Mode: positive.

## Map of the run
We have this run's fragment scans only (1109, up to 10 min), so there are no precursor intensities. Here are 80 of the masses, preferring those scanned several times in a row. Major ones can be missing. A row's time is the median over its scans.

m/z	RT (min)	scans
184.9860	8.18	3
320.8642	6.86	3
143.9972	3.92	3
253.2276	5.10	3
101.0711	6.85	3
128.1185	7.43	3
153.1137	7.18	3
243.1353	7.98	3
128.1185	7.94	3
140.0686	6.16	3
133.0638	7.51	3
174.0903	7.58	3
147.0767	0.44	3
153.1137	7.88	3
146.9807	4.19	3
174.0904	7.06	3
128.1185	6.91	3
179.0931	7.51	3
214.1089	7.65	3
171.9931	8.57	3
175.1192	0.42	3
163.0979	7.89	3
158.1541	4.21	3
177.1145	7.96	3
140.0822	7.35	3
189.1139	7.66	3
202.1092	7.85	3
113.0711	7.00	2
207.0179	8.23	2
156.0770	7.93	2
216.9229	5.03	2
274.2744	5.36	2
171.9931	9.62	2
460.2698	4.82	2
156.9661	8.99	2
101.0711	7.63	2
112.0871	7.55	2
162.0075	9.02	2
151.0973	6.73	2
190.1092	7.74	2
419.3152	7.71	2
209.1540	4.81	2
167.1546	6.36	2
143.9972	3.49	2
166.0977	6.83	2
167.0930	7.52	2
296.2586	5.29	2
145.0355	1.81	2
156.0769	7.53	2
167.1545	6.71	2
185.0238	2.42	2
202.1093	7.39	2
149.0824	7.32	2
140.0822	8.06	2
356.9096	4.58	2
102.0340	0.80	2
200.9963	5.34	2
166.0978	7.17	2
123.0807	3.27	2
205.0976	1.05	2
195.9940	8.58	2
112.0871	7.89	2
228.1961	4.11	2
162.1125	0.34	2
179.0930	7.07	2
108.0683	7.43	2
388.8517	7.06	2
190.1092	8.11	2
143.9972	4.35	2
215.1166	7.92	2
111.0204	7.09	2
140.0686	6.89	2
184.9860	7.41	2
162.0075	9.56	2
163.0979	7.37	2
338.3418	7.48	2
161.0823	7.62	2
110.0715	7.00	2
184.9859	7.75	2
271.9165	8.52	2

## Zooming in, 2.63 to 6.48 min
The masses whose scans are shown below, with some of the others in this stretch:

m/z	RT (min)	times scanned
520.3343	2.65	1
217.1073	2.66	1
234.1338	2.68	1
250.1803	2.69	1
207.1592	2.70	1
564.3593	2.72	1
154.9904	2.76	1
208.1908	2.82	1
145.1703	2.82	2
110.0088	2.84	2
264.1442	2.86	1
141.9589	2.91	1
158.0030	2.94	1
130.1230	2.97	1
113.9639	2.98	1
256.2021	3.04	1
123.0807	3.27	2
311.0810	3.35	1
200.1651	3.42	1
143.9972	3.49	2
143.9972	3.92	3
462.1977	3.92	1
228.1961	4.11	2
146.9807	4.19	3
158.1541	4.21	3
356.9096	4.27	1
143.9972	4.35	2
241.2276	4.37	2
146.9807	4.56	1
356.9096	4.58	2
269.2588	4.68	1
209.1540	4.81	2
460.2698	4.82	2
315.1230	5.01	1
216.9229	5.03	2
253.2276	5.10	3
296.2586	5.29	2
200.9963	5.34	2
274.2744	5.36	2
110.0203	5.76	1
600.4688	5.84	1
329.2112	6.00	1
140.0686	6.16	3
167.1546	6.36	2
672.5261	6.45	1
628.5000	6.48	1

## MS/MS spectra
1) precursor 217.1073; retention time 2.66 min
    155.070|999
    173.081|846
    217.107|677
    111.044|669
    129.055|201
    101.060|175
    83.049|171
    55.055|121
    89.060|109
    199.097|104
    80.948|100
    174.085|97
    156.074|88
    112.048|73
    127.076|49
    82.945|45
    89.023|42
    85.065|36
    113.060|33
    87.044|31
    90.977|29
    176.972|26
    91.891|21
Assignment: Ion formula C10H17O5+; adduct and structure open. (p = 0.99).
Assigned peaks: 55.055: C4H7+ | 83.049: C5H7O+ | 89.023: C3H5O3+ | 89.060: C4H9O2+ | 101.060: C5H9O2+ | 111.044: C6H7O2+ | 127.076: C7H11O2+ (C3H6O3 lost) | 129.055: C6H9O3+ (C4H8O2 lost) | 155.070: C8H11O3+ (C2H6O2 lost) | 173.081: C8H13O4+ (C2H4O lost) | 199.097: C10H15O4+ (H2O lost) | 217.107: C10H17O5+ precursor

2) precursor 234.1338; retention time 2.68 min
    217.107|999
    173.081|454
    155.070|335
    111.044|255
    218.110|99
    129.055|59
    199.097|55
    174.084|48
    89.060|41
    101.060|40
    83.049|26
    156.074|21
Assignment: Ion formula C10H20NO5+; adduct and structure open. (p = 1.00).
Assigned peaks: 89.060: C4H9O2+ | 101.060: C5H9O2+ | 111.044: C6H7O2+ | 129.055: C6H9O3+ | 155.070: C8H11O3+ | 173.081: C8H13O4+ (C2H7NO lost) | 199.097: C10H15O4+ (H2O + NH3 lost) | 217.107: C10H17O5+ (NH3 lost)

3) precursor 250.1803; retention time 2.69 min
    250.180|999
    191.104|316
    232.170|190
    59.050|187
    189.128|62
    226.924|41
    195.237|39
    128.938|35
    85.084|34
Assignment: Likely formula C15H23NO2 ([M+H]+, ion C15H24NO2+).

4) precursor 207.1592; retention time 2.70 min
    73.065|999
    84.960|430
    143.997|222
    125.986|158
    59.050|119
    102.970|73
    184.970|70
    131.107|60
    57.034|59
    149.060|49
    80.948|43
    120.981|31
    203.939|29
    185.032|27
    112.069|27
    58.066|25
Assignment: Likely formula C10H22O4 ([M+H]+, ion C10H23O4+). (p = 0.95).
Ranked candidates for C10H22O4 [M+H]+: COCC(C)OCC(C)OCC(C)O (48%) | 2-[2-(2-methoxypropoxy)propoxy]propan-1-ol, COC(C)COC(C)COC(C)CO (11%) | 2-[1-(1-methoxypropan-2-yloxy)propan-2-yloxy]propan-1-ol, COCC(C)OCC(C)OC(C)CO (4%) | 1-[1-(2-methoxypropoxy)propan-2-yloxy]propan-2-ol, COC(C)COCC(C)OCC(C)O (4%) | something else (33%)
Assigned peaks: 57.034: C3H5O+ | 59.050: C3H7O+ | 73.065: C4H9O+ | 131.107: C7H15O2+ (C3H8O2 lost)

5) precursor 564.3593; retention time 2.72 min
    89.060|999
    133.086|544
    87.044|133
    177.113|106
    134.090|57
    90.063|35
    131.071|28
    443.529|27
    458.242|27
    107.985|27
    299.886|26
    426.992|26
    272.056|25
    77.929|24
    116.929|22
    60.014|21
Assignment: Formula C24H50O13, ion [M+NH4]+. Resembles dodecaethylene glycol (OCCOCCOCCOCCOCCOCCOCCOCCOCCOCCOCCOCCO) but not peak for peak; possibly an isomer.
Assigned peaks: 87.044: C4H7O2+ | 89.060: C4H9O2+ | 131.071: C6H11O3+ | 133.086: C6H13O3+ | 177.113: C8H17O4+

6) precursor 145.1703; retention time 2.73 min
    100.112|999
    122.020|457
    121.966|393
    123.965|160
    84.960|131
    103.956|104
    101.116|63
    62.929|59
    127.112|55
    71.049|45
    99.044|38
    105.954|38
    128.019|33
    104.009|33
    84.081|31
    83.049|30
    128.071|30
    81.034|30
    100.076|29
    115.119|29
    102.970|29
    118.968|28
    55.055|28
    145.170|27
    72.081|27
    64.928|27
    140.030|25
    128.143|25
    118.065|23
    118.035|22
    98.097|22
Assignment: Likely formula C8H20N2 ([M+H]+, ion C8H21N2+). Much of the strong signal is not assigned to this ion.

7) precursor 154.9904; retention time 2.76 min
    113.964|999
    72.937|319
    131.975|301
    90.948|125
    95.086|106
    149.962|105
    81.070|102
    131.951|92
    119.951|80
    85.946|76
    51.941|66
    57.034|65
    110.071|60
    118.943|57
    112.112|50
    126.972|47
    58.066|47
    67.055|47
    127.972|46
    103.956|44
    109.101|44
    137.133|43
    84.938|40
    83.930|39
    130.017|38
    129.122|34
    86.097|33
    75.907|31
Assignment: Likely inorganic or metal-containing ion. (p = 0.80)

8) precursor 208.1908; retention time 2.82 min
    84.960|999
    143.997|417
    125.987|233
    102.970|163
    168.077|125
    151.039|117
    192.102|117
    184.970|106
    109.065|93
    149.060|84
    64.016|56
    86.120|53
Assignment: Tentative composition C10H26NO3+. This scan alone may not settle the call. Much of the strong signal is not assigned to this ion.

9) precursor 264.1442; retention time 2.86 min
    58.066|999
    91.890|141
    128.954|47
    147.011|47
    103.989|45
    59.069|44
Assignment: Tentative composition C11H22NO6+. This ion alone may not settle the call. (p = 0.52).
Assigned peaks: 58.066: C3H8N+

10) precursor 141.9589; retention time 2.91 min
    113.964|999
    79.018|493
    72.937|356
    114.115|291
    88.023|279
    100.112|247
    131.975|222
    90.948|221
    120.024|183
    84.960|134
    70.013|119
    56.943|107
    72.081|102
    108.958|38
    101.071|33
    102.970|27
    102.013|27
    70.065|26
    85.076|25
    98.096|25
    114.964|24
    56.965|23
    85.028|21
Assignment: Reads as iron adduct ion (FeC3H4NO2+). This scan alone may not settle the call. (p = 0.95)

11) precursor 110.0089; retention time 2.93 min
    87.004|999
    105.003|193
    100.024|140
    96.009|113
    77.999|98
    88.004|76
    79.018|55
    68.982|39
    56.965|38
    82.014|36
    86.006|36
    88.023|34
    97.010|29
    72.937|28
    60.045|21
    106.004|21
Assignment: Reads as magnesium adduct ion (MgC3H4NO2+). (p = 0.94)

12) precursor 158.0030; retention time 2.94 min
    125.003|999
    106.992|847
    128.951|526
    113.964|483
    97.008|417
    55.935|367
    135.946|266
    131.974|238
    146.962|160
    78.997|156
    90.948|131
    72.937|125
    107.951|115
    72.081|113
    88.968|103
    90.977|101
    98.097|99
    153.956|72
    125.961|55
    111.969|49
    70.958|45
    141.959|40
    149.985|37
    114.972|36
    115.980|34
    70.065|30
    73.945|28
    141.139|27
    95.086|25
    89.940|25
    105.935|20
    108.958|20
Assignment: No annotation.

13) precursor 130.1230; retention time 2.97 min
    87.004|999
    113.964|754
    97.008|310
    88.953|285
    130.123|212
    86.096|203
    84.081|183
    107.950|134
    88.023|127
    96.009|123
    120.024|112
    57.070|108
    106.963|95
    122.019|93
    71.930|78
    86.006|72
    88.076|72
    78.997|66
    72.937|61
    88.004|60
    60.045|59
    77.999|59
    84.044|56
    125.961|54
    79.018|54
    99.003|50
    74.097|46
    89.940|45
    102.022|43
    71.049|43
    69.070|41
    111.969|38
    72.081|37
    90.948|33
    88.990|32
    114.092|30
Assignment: Tentative composition C7H16NO+. This scan alone may not settle the call. Much of the strong signal is not assigned to this ion.

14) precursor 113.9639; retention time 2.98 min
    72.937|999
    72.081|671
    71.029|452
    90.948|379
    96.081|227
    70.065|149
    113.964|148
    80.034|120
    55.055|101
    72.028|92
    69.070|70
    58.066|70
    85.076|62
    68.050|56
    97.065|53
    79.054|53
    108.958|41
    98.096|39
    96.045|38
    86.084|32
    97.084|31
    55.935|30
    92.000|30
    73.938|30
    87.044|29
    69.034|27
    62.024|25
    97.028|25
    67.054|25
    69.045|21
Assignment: Reads as iron adduct ion (FeC2H4NO+). This scan alone may not settle the call. (p = 0.95)

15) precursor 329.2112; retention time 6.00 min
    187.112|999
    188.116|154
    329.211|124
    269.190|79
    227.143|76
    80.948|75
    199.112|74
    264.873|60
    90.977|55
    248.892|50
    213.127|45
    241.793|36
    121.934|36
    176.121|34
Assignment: Likely formula C21H28O3 ([M+H]+, ion C21H29O3+). (p = 0.95).
Ranked candidates for C21H28O3 [M+H]+: methyl 7-oxodehydroabietate, COC(=O)C1(C)CCCC2(C)c3ccc(C(C)C)cc3C(=O)CC12 (49%) | COC(=O)C1(C)CCCC2(C)c3cc(O)c(C(C)C)cc3C=CC12 (14%) | C=C(C)c1cc(O)cc2c1CCC1C(C)(C(=O)OC)CCCC21C (6%) | something else (31%)
Assigned peaks: 187.112: C13H15O+ | 199.112: C14H15O+ | 213.127: C15H17O+ | 227.143: C16H19O+ | 269.190: C19H25O+ (C2H4O2 lost) | 329.211: C21H29O3+ precursor

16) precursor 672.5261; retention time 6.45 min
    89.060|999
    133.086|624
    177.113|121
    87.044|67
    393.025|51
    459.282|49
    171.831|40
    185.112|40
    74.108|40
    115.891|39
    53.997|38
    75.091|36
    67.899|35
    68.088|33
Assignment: Likely formula C34H70O11 ([M+NH4]+, ion C34H74NO11+). (p = 0.90).
Ranked candidates for C34H70O11 [M+NH4]+: CCCCCCCCCCCCCCOCCOCCOCCOCCOCCOCCOCCOCCOCCOCCO (28%) | CCCCCCCCCCCCC(C)OCCOCCOCCOCCOCCOCCOCCOCCOCCOCCO (in silico) (5%) | something else (67%)
Assigned peaks: 87.044: C4H7O2+ | 89.060: C4H9O2+ | 133.086: C6H13O3+ | 177.113: C8H17O4+ | 459.282: C20H43O11+

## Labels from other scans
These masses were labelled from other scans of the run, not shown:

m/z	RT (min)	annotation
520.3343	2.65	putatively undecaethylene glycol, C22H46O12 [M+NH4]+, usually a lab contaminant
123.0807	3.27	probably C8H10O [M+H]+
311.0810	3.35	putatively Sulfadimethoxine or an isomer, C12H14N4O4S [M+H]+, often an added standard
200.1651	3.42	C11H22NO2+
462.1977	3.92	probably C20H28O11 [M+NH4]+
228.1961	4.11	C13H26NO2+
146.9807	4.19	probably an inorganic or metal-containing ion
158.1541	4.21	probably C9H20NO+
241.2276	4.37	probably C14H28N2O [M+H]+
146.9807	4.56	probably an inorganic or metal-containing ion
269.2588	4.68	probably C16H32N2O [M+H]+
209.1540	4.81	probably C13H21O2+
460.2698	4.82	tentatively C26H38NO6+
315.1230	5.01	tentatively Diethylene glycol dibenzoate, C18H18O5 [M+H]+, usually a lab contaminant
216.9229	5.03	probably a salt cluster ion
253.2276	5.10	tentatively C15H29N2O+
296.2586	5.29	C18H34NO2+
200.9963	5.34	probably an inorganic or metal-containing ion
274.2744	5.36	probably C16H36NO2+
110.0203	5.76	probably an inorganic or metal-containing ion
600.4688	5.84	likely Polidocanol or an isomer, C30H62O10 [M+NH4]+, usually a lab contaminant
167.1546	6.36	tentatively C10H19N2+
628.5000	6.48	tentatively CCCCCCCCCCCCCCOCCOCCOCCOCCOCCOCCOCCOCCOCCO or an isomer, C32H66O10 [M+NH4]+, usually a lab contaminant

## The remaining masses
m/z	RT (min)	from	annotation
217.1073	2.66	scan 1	C10H17O5+
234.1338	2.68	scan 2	C10H20NO5+
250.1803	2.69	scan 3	probably C15H23NO2 [M+H]+
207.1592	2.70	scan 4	probably C10H22O4 [M+H]+
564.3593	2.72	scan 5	tentatively dodecaethylene glycol or an isomer, C24H50O13 [M+NH4]+, usually a lab contaminant
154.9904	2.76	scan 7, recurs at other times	probably an inorganic or metal-containing ion (perhaps background, or a peak's tail)
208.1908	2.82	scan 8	tentatively C10H26NO3+ (the spectrum may be mixed)
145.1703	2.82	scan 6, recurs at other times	probably C8H20N2 [M+H]+ (the spectrum may be mixed) (perhaps background, or a peak's tail)
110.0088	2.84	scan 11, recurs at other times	probably a magnesium adduct ion (perhaps background, or a peak's tail)
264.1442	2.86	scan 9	tentatively C11H22NO6+
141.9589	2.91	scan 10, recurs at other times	probably an iron adduct ion (perhaps background, or a peak's tail)
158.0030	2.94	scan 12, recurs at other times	no label (perhaps background, or a peak's tail)
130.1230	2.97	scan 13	tentatively C7H16NO+ (the spectrum may be mixed)
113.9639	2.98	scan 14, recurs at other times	probably an iron adduct ion (perhaps background, or a peak's tail)
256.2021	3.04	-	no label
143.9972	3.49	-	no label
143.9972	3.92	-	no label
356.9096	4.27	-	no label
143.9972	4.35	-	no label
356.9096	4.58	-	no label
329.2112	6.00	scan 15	probably C21H28O3 [M+H]+
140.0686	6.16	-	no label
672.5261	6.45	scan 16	probably C34H70O11 [M+NH4]+, in a PEG-type series, so probably a contaminant